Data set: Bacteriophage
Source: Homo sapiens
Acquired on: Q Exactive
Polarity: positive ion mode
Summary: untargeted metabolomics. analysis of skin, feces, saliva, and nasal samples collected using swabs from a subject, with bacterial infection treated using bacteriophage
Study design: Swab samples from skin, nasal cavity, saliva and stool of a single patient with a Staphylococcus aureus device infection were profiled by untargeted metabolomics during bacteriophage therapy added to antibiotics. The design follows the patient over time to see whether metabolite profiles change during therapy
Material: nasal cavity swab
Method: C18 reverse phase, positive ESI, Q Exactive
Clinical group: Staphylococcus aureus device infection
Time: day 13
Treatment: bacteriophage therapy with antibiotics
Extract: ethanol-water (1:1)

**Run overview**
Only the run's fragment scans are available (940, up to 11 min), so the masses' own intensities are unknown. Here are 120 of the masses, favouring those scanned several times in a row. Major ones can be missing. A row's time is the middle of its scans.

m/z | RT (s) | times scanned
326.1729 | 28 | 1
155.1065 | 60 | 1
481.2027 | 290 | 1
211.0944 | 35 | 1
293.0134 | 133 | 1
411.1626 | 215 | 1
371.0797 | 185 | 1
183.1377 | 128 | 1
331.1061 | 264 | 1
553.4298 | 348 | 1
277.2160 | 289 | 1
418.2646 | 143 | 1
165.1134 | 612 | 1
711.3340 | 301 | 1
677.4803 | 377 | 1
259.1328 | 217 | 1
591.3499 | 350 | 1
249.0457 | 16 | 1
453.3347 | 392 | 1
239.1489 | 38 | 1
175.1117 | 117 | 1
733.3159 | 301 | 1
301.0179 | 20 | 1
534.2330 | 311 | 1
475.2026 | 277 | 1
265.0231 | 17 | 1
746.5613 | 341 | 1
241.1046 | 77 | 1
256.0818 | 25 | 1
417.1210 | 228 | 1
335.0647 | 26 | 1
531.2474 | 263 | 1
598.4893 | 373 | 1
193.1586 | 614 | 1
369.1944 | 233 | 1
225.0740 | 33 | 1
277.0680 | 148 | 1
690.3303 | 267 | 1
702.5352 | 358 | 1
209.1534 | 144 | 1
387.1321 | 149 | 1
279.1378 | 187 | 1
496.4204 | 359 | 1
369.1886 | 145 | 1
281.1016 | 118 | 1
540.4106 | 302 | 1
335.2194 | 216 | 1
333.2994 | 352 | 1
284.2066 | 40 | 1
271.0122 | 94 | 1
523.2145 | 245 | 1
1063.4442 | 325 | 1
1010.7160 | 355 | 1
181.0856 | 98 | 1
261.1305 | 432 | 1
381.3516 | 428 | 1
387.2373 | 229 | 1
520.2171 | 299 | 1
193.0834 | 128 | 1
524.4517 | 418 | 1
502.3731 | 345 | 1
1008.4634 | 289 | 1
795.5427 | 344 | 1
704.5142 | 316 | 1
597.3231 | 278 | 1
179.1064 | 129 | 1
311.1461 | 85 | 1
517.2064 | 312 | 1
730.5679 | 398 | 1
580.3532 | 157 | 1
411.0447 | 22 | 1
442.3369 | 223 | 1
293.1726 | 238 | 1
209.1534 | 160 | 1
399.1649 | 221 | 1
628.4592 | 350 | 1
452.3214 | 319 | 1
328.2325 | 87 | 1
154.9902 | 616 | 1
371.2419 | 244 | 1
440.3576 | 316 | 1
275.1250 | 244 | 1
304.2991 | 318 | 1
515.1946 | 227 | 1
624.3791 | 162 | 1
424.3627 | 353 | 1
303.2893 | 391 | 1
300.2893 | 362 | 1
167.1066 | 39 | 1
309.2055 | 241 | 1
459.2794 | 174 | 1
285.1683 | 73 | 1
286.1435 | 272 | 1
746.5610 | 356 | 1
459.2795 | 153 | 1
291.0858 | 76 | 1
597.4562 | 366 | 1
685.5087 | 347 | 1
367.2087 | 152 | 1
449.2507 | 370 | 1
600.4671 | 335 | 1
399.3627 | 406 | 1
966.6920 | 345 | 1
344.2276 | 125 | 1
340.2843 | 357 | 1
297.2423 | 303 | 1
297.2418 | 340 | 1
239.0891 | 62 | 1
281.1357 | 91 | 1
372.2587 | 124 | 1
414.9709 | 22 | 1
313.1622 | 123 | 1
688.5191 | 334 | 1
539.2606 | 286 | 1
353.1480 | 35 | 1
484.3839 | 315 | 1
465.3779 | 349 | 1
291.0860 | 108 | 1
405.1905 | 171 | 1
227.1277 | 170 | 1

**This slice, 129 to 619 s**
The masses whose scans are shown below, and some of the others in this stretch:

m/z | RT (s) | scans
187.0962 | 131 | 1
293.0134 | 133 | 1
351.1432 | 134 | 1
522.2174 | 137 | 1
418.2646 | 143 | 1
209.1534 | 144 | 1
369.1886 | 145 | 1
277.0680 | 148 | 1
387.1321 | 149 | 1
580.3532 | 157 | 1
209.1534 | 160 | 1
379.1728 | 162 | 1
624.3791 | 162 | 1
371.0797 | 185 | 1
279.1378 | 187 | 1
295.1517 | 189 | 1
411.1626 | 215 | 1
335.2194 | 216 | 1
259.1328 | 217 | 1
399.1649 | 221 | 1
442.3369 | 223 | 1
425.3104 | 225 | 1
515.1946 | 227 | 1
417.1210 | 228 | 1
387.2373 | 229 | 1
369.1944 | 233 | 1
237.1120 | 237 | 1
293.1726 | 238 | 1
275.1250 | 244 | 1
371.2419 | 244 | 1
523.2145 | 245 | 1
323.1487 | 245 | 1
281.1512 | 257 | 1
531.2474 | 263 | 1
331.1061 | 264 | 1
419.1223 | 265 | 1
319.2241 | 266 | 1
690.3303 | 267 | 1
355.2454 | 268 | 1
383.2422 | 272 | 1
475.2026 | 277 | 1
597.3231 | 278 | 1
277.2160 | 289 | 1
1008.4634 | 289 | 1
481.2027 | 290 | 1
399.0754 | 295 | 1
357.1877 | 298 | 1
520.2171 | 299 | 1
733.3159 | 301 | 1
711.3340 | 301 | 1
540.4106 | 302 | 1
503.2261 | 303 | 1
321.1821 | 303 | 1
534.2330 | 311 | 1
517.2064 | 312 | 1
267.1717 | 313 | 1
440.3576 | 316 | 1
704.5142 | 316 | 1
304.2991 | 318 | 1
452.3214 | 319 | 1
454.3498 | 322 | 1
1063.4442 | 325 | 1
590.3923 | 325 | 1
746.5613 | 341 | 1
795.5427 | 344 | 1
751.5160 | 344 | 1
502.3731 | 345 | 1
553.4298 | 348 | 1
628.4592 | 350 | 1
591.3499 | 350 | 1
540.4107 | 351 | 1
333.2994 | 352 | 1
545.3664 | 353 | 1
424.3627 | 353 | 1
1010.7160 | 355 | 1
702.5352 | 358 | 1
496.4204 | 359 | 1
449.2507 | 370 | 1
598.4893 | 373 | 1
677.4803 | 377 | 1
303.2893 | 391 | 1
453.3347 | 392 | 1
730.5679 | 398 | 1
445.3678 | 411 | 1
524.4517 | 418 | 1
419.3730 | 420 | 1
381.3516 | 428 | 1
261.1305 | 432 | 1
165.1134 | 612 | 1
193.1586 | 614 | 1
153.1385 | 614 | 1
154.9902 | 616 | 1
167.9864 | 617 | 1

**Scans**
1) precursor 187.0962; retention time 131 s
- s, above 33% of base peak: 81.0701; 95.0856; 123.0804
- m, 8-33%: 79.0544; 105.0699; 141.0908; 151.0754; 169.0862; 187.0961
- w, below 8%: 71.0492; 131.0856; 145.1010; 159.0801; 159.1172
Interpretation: C9H15O4+; most likely C9H14O4 as [M+H]+. No structure assigned.
Fragment ions:
187.0961 = precursor
169.0862 = C9H13O3+ (loss of H2O)
151.0754 = C9H11O2+ (loss of 2 H2O)
141.0908 = C8H13O2+ (loss of CH2O2)
123.0804 = C8H11O+ (loss of CH2O2 + H2O)
105.0699 = C8H9+
95.0856 = C7H11+ (loss of C2H4O4)
81.0701 = C6H9+ (loss of C3H6O4)
79.0544 = C6H7+ (loss of C3H8O4)
71.0492 = C4H7O+ (loss of C5H8O3)

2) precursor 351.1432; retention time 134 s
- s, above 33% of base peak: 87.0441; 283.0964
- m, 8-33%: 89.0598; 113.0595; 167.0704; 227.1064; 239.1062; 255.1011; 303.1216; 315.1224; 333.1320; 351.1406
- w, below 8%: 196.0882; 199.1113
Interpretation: Tentative composition C18H23O7+. This ion alone may not settle the call.
Fragment ions:
351.1406 = precursor
315.1224 = C18H19O5+ (loss of 2 H2O)
283.0964 = C17H15O4+
255.1011 = C16H15O3+
239.1062 = C16H15O2+
227.1064 = C15H15O2+ (loss of C3H8O5)
199.1113 = C14H15O+ (loss of C4H8O6)
167.0704 = C9H11O3+ (loss of C9H12O4)
113.0595 = C6H9O2+
89.0598 = C4H9O2+
87.0441 = C4H7O2+

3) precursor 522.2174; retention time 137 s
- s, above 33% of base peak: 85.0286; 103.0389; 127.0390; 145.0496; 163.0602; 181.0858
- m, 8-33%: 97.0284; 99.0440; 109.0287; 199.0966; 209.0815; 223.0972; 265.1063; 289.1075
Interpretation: C22H36NO13+; most likely C22H32O13 as [M+NH4]+. No structure assigned.
Fragment ions:
265.1063 = C14H17O5+
223.0972 = C12H15O4+
209.0815 = C11H13O4+
199.0966 = C10H15O4+
181.0858 = C10H13O3+
163.0602 = C6H11O5+
145.0496 = C6H9O4+
127.0390 = C6H7O3+
109.0287 = C6H5O2+
103.0389 = C4H7O3+
99.0440 = C5H7O2+
97.0284 = C5H5O2+
85.0286 = C4H5O2+

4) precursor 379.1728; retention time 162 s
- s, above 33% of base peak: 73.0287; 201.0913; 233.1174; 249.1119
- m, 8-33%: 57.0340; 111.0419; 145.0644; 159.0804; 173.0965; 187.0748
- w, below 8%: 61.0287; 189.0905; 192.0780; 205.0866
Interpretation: Low-mass fragments fit 145.0644 C10H9O+, 73.0287 C3H5O2+, 61.0287 C2H5O2+. Tentative formulas, best first: C18H28NaO7+, score 0.23.

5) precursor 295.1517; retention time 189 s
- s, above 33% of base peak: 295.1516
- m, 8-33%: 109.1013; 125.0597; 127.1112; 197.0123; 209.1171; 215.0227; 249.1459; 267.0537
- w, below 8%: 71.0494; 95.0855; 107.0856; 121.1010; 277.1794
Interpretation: Tentative composition C14H24NaO5+. This spectrum alone may not be enough to confirm it.
Fragment ions:
295.1516 = precursor
249.1459 = C13H22NaO3+ (loss of CH2O2)
209.1171 = C12H17O3+
127.1112 = C8H15O+ (loss of C6H9NaO4)
125.0597 = C7H9O2+ (loss of C7H15NaO3)
121.1010 = C9H13+ (loss of C5H11NaO5)
109.1013 = C8H13+ (loss of C6H11NaO5)
107.0856 = C8H11+ (loss of C6H13NaO5)
95.0855 = C7H11+
71.0494 = C4H7O+

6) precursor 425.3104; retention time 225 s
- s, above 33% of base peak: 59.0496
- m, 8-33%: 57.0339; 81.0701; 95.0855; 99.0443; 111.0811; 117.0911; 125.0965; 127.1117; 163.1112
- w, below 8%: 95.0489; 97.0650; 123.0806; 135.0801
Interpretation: [M+H]+ of C21H44O8, probably PPG (7), CC(O)COC(C)COC(C)COC(C)COC(C)COC(C)COC(C)CO. Class: Organooxygen compounds.
Structure candidates for C21H44O8 [M+H]+, most likely first:
PPG (7), CC(O)COC(C)COC(C)COC(C)COC(C)COC(C)COC(C)CO 78%
none of these 22%
Fragment ions:
163.1112 = C11H15O+
135.0801 = C9H11O+
127.1117 = C8H15O+
125.0965 = C8H13O+
123.0806 = C8H11O+
117.0911 = C6H13O2+
111.0811 = C7H11O+
99.0443 = C5H7O2+
97.0650 = C6H9O+
95.0855 = C7H11+
95.0489 = C6H7O+
81.0701 = C6H9+
59.0496 = C3H7O+
57.0339 = C3H5O+

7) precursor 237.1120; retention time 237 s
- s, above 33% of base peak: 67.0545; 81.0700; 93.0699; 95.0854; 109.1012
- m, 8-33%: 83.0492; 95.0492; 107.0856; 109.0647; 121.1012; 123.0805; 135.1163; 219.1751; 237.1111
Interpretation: C13H17O4+; most likely C13H16O4 as [M+H]+. No structure assigned.
Fragment ions:
237.1111 = precursor
135.1163 = C10H15+ (loss of C3H2O4)
123.0805 = C8H11O+ (loss of C5H6O3)
121.1012 = C9H13+ (loss of C4H4O4)
109.1012 = C8H13+ (loss of C5H4O4)
109.0647 = C7H9O+ (loss of C6H8O3)
107.0856 = C8H11+ (loss of C5H6O4)
95.0854 = C7H11+ (loss of C6H6O4)
95.0492 = C6H7O+ (loss of C7H10O3)
93.0699 = C7H9+ (loss of C6H8O4)
83.0492 = C5H7O+ (loss of C8H10O3)
81.0700 = C6H9+ (loss of C7H8O4)
67.0545 = C5H7+ (loss of C8H10O4)

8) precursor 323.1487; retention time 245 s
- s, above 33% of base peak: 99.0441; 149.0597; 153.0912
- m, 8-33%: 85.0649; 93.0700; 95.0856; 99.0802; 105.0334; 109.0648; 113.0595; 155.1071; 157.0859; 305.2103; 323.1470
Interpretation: C17H23O6+; most likely C17H22O6 as [M+H]+. No structure assigned.
Fragment ions:
323.1470 = precursor
157.0859 = C8H13O3+ (loss of C9H10O3)
155.1071 = C9H15O2+ (loss of C8H8O4)
153.0912 = C9H13O2+ (loss of C8H10O4)
149.0597 = C9H9O2+ (loss of C8H14O4)
113.0595 = C6H9O2+
109.0648 = C7H9O+
105.0334 = C7H5O+
99.0802 = C6H11O+
99.0441 = C5H7O2+
95.0856 = C7H11+
93.0700 = C7H9+
85.0649 = C5H9O+

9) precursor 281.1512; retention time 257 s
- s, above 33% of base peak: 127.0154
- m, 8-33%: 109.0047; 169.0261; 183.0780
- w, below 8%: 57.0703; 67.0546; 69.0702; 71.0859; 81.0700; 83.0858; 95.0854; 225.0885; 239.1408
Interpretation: Tentative composition C17H22NaO2+. This ion alone may not settle the call.
Fragment ions:
239.1408 = C15H20NaO+ (loss of C2H2O)
225.0885 = C13H14NaO2+ (loss of C4H8)
183.0780 = C11H12NaO+ (loss of C6H10O)
169.0261 = C9H6NaO2+ (loss of C8H16)
127.0154 = C7H4NaO+ (loss of C10H18O)
95.0854 = C7H11+ (loss of C10H11NaO2)
81.0700 = C6H9+
71.0859 = C5H11+
57.0703 = C4H9+

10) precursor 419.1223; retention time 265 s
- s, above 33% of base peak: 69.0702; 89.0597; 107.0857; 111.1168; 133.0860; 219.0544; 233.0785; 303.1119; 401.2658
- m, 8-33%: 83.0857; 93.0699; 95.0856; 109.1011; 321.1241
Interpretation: Low-mass fragments fit 133.0860 C6H13O3+, 111.1168 C8H15+, 109.1011 C8H13+, 107.0857 C8H11+, 95.0856 C7H11+, 93.0699 C7H9+, 89.0597 C4H9O2+, 83.0857 C6H11+, 69.0702 C5H9+. Commonly read as 133.0860 (polyethylene glycol unit), 89.0597 (polyethylene glycol unit), though other structures fit.

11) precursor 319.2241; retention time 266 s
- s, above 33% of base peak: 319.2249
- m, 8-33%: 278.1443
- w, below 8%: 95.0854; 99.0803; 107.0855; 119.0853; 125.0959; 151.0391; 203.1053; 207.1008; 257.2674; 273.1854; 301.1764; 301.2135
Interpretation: The ion is C18H32NaO3+. This ion alone may not settle the call.

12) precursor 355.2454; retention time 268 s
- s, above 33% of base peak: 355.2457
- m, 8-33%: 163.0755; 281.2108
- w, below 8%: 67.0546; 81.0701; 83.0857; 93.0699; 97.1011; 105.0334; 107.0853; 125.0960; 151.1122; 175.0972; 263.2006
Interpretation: Tentative composition C18H36NaO5+. This ion alone may not settle the call.
Fragment ions:
355.2457 = precursor
281.2108 = C17H29O3+
263.2006 = C17H27O2+
175.0972 = C8H15O4+ (loss of C10H21NaO)
151.1122 = C10H15O+
125.0960 = C8H13O+
107.0853 = C8H11+
105.0334 = C7H5O+
97.1011 = C7H13+
93.0699 = C7H9+
83.0857 = C6H11+
81.0701 = C6H9+
67.0546 = C5H7+

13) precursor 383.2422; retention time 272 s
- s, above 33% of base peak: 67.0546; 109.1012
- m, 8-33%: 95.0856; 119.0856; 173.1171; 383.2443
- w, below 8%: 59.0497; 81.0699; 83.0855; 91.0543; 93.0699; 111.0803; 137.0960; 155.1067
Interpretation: Tentative composition C21H35O6+. This spectrum alone may not be enough to confirm it.
Fragment ions:
383.2443 = precursor
173.1171 = C9H17O3+
155.1067 = C9H15O2+
137.0960 = C9H13O+
119.0856 = C9H11+
111.0803 = C7H11O+
109.1012 = C8H13+
95.0856 = C7H11+
91.0543 = C7H7+
83.0855 = C6H11+
81.0699 = C6H9+
67.0546 = C5H7+

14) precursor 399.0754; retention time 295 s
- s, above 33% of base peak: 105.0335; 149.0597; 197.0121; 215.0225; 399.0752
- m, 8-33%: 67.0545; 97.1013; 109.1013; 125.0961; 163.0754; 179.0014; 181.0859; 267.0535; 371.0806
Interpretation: Losses from the precursor: CO to 371.0806. Low-mass fragments fit 125.0961 C8H13O+, 109.1013 C8H13+, 97.1013 C7H13+, 67.0545 C5H7+. Tentative formulas, best first: C17H17ClFN2O6+, score 0.11.

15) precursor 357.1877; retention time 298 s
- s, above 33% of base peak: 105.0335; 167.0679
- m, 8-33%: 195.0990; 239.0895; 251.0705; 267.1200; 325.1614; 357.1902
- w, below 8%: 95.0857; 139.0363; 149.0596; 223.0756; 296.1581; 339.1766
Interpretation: Losses from the precursor: CH4O to 325.1614. Low-mass fragments fit 95.0857 C7H11+. Tentative formulas, best first: C16H30NaO7+, score 0.22.

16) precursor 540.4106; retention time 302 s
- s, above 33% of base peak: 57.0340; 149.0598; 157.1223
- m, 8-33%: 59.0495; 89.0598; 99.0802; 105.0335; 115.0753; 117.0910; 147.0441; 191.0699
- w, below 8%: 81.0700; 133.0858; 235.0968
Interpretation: C27H58NO9+; most likely C27H54O9 as [M+NH4]+. No structure assigned. Class: Organooxygen compounds. This scan alone may not settle the call.
Structure candidates for C27H54O9 [M+NH4]+, most likely first:
C=CCOCC(C)OCC(C)OCC(C)OCC(C)OCC(C)OCC(C)OCC(C)OCC(C)O (in silico) 16%
none of these 84%
Fragment ions:
235.0968 = C13H15O4+
191.0699 = C11H11O3+
157.1223 = C9H17O2+
149.0598 = C9H9O2+
147.0441 = C9H7O2+
133.0858 = C6H13O3+
117.0910 = C6H13O2+
115.0753 = C6H11O2+
105.0335 = C7H5O+
99.0802 = C6H11O+
89.0598 = C4H9O2+
81.0700 = C6H9+
59.0495 = C3H7O+
57.0340 = C3H5O+

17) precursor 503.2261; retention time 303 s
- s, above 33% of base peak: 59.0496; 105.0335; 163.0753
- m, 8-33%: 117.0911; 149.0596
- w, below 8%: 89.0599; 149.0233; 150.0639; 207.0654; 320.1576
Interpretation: C27H35O9+; most likely C27H34O9 as [M+H]+. No structure assigned. This ion alone may not settle the call.
Fragment ions:
207.0654 = C11H11O4+
163.0753 = C10H11O2+
149.0596 = C9H9O2+
149.0233 = C8H5O3+
117.0911 = C6H13O2+
105.0335 = C7H5O+
89.0599 = C4H9O2+
59.0496 = C3H7O+

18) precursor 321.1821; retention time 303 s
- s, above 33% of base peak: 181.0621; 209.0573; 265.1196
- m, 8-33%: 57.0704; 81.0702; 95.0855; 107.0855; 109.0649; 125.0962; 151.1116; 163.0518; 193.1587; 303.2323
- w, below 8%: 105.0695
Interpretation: Losses from the precursor: C4H8 to 265.1196. Low-mass fragments fit 151.1116 C10H15O+, 125.0962 C8H13O+, 109.0649 C7H9O+, 107.0855 C8H11+, 105.0695 C8H9+, 95.0855 C7H11+, 81.0702 C6H9+. Tentative formulas, best first: C15H30O5P+, score 0.18.

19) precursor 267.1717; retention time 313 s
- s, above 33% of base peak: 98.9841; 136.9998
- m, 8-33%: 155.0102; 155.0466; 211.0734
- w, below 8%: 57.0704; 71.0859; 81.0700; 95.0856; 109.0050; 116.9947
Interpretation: [M+H]+ of C12H27O4P; best candidate, uncertain: Tributyl phosphate, CCCCOP(=O)(OCCCC)OCCCC. Class: Organic phosphoric acids and derivatives.
Structure candidates for C12H27O4P [M+H]+, most likely first:
Tributyl phosphate, CCCCOP(=O)(OCCCC)OCCCC 55%
Triisobutyl phosphate, CC(C)COP(=O)(OCC(C)C)OCC(C)C 5%
none of these 40%
Fragment ions:
155.0466 = C4H12O4P+ (loss of C8H16)
98.9841 = H4O4P+ (loss of C12H24)
95.0856 = C7H11+
81.0700 = C6H9+
71.0859 = C5H11+ (loss of C7H17O4P)
57.0704 = C4H9+

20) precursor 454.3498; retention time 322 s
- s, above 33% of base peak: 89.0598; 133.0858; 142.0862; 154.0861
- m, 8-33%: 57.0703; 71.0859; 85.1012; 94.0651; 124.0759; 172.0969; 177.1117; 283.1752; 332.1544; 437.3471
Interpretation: Low-mass fragments fit 172.0969 C8H14NO3+, 154.0861 C8H12NO2+, 142.0862 C7H12NO2+, 133.0858 C6H13O3+, 124.0759 C7H10NO+, 94.0651 C6H8N+, 89.0598 C4H9O2+, 85.1012 C6H13+, 71.0859 C5H11+, 57.0703 C4H9+. Commonly read as 133.0858 (polyethylene glycol unit), 89.0598 (polyethylene glycol unit), though other structures fit. Tentative formulas, best first: C24H49NNaO5+, score 0.13.

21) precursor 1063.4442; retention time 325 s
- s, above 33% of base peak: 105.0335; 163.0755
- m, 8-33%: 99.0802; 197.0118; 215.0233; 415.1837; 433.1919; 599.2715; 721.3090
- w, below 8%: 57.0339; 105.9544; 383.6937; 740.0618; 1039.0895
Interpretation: Low-mass fragments fit 99.0802 C6H11O+, 57.0339 C3H5O+.

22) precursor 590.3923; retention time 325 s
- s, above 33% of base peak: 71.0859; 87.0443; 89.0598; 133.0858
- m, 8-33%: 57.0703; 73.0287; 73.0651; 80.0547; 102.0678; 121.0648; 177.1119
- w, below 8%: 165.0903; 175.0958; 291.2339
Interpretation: Low-mass fragments fit 133.0858 C6H13O3+, 121.0648 C8H9O+, 89.0598 C4H9O2+, 87.0443 C4H7O2+, 73.0651 C4H9O+, 73.0287 C3H5O2+, 71.0859 C5H11+, 57.0703 C4H9+. Commonly read as 133.0858 (polyethylene glycol unit), 89.0598 (polyethylene glycol unit), though other structures fit.

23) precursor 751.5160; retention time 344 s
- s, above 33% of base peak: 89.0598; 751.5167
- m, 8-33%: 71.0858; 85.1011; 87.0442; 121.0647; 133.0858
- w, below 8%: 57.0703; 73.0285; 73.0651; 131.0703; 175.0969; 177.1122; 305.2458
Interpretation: C37H76NaO13+; most likely C37H76O13 as [M+Na]+. No structure assigned. This ion alone may not settle the call.
Fragment ions:
751.5167 = precursor
177.1122 = C8H17O4+
175.0969 = C8H15O4+
133.0858 = C6H13O3+
131.0703 = C6H11O3+
121.0647 = C8H9O+
89.0598 = C4H9O2+
87.0442 = C4H7O2+
85.1011 = C6H13+
73.0651 = C4H9O+
73.0285 = C3H5O2+
71.0858 = C5H11+
57.0703 = C4H9+

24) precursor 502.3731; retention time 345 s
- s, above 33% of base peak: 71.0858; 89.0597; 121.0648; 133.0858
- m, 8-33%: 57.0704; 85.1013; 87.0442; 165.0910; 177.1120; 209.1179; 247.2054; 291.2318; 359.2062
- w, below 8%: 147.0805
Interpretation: C27H52NO7+; most likely C27H48O7 as [M+NH4]+. No structure assigned. Class: Benzene and substituted derivatives.
Structure candidates for C27H48O7 [M+NH4]+, most likely first:
CCCCCCC(C)(C)c1ccc(OCCOCCOCCOCCOCCOCCO)cc1 21%
CCCCCCCCCc1ccc(OCCOCCOCCOCCOCCOCCO)cc1 14%
none of these 65%
Fragment ions:
359.2062 = C18H31O7+ (loss of C9H21N)
247.2054 = C17H27O+
209.1179 = C12H17O3+
165.0910 = C10H13O2+
147.0805 = C10H11O+
121.0648 = C8H9O+
87.0442 = C4H7O2+
85.1013 = C6H13+
71.0858 = C5H11+
57.0704 = C4H9+

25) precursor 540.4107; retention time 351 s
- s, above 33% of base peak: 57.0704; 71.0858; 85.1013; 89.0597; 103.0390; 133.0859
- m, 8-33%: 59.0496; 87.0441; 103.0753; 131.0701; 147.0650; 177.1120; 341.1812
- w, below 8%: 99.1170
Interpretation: Tentatively CCCCCCCCCCCCCOCCOCCOCCOCCOCCOCCOCC(=O)O or a related isomer (C27H54O9, [M+NH4]+).
Fragment ions:
341.1812 = C14H29O9+ (loss of C13H29N)
177.1120 = C8H17O4+
147.0650 = C6H11O4+
133.0859 = C6H13O3+
131.0701 = C6H11O3+
103.0753 = C5H11O2+
103.0390 = C4H7O3+
99.1170 = C7H15+
89.0597 = C4H9O2+
87.0441 = C4H7O2+
85.1013 = C6H13+
71.0858 = C5H11+
59.0496 = C3H7O+
57.0704 = C4H9+

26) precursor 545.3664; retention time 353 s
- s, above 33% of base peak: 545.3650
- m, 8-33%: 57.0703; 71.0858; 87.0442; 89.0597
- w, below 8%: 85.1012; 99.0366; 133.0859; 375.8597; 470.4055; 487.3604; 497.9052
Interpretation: Comes out with scan 25, and together they fit one molecule, C27H54O9, as [M+NH4]+ there and [M+Na]+ here. Tentatively CCCCCCCCCCCCCOCCOCCOCCOCCOCCOCCOCC(=O)O or a related isomer (C27H54O9, [M+Na]+). This scan alone may not settle the call.
Fragment ions:
545.3650 = precursor
487.3604 = C25H52NaO7+ (loss of C2H2O2)
133.0859 = C6H13O3+
89.0597 = C4H9O2+
87.0442 = C4H7O2+
85.1012 = C6H13+
71.0858 = C5H11+
57.0703 = C4H9+

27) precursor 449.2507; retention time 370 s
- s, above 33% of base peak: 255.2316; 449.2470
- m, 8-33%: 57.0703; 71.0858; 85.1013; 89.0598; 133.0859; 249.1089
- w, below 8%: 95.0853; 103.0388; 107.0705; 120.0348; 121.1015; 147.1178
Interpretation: Low-mass fragments fit 133.0859 C6H13O3+, 121.1015 C9H13+, 107.0705 C4H11O3+, 103.0388 C4H7O3+, 95.0853 C7H11+, 89.0598 C4H9O2+, 85.1013 C6H13+, 71.0858 C5H11+, 57.0703 C4H9+. Commonly read as 133.0859 (polyethylene glycol unit), 89.0598 (polyethylene glycol unit), though other structures fit.

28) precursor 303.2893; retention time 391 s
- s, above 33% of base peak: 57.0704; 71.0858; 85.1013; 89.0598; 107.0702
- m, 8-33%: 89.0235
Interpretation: Tentatively 2-(2-tetradecoxyethoxy)ethanol, CCCCCCCCCCCCCCOCCOCCO or a related isomer (C18H38O3, [M+H]+).
Fragment ions:
107.0702 = C4H11O3+ (loss of C14H28)
85.1013 = C6H13+
71.0858 = C5H11+
57.0704 = C4H9+

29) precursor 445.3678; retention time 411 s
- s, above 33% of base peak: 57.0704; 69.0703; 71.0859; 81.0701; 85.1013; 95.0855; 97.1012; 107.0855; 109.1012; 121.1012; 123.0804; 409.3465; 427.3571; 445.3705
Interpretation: Losses from the precursor: H2O to 427.3571, 2 H2O to 409.3465. Low-mass fragments fit 123.0804 C8H11O+, 121.1012 C9H13+, 109.1012 C8H13+, 107.0855 C8H11+, 97.1012 C7H13+, 95.0855 C7H11+, 85.1013 C6H13+, 81.0701 C6H9+, 71.0859 C5H11+, 69.0703 C5H9+.

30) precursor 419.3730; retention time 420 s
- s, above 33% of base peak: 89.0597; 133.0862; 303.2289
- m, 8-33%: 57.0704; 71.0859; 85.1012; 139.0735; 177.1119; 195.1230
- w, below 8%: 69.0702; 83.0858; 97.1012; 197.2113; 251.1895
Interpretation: Tentatively 2-[2-[2-(2-hexadecoxyethoxy)ethoxy]ethoxy]ethanol, CCCCCCCCCCCCCCCCOCCOCCOCCOCCO or a related isomer (C24H50O5, [M+H]+).
Fragment ions:
195.1230 = C8H19O5+
97.1012 = C7H13+
85.1012 = C6H13+
83.0858 = C6H11+
71.0859 = C5H11+
69.0702 = C5H9+
57.0704 = C4H9+

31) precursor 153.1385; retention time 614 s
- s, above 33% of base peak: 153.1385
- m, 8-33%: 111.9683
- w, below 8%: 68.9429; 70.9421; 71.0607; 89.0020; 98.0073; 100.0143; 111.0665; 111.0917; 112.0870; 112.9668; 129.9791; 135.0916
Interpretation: The ion is C9H17N2+. This scan alone may not settle the call.

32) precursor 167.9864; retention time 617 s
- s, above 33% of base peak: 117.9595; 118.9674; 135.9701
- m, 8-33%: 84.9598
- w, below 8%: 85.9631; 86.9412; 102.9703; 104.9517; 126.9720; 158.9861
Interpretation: Likely inorganic or metal-containing ion.

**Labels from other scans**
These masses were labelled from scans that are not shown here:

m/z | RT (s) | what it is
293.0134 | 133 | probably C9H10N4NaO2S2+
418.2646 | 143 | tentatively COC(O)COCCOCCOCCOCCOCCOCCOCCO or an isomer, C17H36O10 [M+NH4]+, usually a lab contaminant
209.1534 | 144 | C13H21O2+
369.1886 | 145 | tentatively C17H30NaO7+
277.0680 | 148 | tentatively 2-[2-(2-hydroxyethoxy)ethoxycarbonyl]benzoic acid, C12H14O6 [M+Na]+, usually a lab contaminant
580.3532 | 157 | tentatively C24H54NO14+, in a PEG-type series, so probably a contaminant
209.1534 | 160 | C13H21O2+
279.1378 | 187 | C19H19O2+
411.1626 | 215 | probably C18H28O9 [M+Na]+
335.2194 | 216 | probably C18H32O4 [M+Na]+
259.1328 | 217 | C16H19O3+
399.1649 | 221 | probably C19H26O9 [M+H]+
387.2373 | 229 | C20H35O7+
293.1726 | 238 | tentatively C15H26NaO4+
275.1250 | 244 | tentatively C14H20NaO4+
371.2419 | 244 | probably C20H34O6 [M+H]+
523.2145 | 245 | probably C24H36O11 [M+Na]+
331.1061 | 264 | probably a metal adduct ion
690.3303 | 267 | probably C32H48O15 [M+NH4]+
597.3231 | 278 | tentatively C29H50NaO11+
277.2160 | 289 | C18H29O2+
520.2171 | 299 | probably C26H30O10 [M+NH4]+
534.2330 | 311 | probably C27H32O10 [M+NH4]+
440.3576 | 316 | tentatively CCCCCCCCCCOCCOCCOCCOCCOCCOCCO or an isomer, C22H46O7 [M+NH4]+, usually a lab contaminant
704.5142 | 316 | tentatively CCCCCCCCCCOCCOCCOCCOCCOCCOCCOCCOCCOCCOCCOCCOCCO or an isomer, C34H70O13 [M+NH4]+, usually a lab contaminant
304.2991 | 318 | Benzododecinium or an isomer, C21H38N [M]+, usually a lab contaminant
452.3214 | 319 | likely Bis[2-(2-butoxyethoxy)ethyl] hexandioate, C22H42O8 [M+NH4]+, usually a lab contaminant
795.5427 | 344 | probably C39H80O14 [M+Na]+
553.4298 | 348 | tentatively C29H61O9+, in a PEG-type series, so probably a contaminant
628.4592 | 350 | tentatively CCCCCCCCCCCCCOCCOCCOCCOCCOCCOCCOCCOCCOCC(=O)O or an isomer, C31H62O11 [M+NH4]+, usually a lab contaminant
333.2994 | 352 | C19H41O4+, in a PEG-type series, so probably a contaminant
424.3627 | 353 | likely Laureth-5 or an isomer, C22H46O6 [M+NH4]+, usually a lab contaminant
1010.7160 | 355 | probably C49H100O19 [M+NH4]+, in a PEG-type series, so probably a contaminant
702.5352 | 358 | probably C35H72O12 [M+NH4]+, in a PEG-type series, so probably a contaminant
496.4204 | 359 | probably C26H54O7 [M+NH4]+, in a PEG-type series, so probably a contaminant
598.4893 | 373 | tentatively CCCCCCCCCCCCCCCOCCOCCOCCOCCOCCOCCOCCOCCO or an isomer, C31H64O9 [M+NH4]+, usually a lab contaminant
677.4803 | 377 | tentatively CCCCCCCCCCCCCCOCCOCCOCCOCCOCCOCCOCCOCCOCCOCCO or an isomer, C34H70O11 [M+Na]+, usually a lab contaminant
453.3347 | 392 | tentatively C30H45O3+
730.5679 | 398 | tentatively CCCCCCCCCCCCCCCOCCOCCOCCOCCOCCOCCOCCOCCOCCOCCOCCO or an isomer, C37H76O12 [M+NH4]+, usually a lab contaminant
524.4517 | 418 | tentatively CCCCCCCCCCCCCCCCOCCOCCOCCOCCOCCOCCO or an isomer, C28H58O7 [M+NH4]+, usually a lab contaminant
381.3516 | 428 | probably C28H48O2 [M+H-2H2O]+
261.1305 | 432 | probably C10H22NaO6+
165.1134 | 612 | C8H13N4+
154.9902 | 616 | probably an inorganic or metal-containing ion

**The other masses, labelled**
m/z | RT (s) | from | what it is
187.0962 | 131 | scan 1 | probably C9H14O4 [M+H]+
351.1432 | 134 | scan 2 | tentatively C18H23O7+
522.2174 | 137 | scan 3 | probably C22H32O13 [M+NH4]+
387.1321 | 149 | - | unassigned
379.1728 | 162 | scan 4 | unassigned
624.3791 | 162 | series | probably an ethoxylated polymer, one of a series with steps of C2H4O
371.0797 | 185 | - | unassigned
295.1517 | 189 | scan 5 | tentatively C14H24NaO5+
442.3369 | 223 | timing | probably [M+NH4]+ of the molecule that gives 425.3104 (likely PPG (7)), usually a lab contaminant
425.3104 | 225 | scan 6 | likely PPG (7), C21H44O8 [M+H]+, usually a lab contaminant
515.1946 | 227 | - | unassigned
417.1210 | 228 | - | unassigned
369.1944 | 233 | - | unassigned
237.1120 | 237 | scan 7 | probably C13H16O4 [M+H]+
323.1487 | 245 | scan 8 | probably C17H22O6 [M+H]+
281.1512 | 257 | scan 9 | tentatively C17H22NaO2+
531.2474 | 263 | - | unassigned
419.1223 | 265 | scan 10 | unassigned
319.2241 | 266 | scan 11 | probably C18H32NaO3+
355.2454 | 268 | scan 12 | tentatively C18H36NaO5+
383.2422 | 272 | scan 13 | tentatively C21H35O6+
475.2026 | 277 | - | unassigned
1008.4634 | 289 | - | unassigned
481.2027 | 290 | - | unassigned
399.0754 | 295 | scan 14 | unassigned
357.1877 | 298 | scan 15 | unassigned
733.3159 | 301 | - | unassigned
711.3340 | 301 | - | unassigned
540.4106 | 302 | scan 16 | probably C27H54O9 [M+NH4]+
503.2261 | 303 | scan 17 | probably C27H34O9 [M+H]+
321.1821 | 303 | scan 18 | unassigned
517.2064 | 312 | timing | probably [M+H]+ of the molecule that gives 534.2330 (C27H32O10)
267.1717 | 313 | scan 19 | tentatively Tributyl phosphate, C12H27O4P [M+H]+, usually a lab contaminant
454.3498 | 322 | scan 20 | unassigned
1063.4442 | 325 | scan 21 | unassigned
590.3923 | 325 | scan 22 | unassigned
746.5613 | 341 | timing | probably [M+NH4]+ of the molecule that gives 751.5160 (C37H76O13)
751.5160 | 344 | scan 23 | probably C37H76O13 [M+Na]+
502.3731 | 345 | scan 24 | probably C27H48O7 [M+NH4]+
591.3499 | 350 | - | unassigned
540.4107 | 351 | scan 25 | tentatively CCCCCCCCCCCCCOCCOCCOCCOCCOCCOCCOCC(=O)O or an isomer, C27H54O9 [M+NH4]+, usually a lab contaminant
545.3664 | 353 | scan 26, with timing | probably [M+Na]+ of the molecule that gives 540.4107 (tentatively CCCCCCCCCCCCCOCCOCCOCCOCCOCCOCCOCC(=O)O or an isomer), usually a lab contaminant
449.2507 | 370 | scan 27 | unassigned
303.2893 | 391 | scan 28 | tentatively 2-(2-tetradecoxyethoxy)ethanol or an isomer, C18H38O3 [M+H]+, usually a lab contaminant
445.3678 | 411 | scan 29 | unassigned
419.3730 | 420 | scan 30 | tentatively 2-[2-[2-(2-hexadecoxyethoxy)ethoxy]ethoxy]ethanol or an isomer, C24H50O5 [M+H]+, usually a lab contaminant
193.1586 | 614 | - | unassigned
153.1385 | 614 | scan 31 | probably C9H17N2+
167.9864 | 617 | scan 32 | probably an inorganic or metal-containing ion

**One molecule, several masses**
- At 225 s, 2 masses probably come from one molecule, likely PPG (7) (C21H44O8), usually a lab contaminant: 425.3104 [M+H]+ and 442.3369 [M+NH4]+.
- At 311 s, 2 masses probably come from one molecule, C27H32O10: 534.2330 [M+NH4]+ and 517.2064 [M+H]+.
- At 344 s, 2 masses probably come from one molecule, C37H76O13: 751.5160 [M+Na]+ and 746.5613 [M+NH4]+.
- At 351 s, 2 masses probably come from one molecule, tentatively CCCCCCCCCCCCCOCCOCCOCCOCCOCCOCCOCC(=O)O or an isomer (C27H54O9), usually a lab contaminant: 540.4107 [M+NH4]+ and 545.3664 [M+Na]+.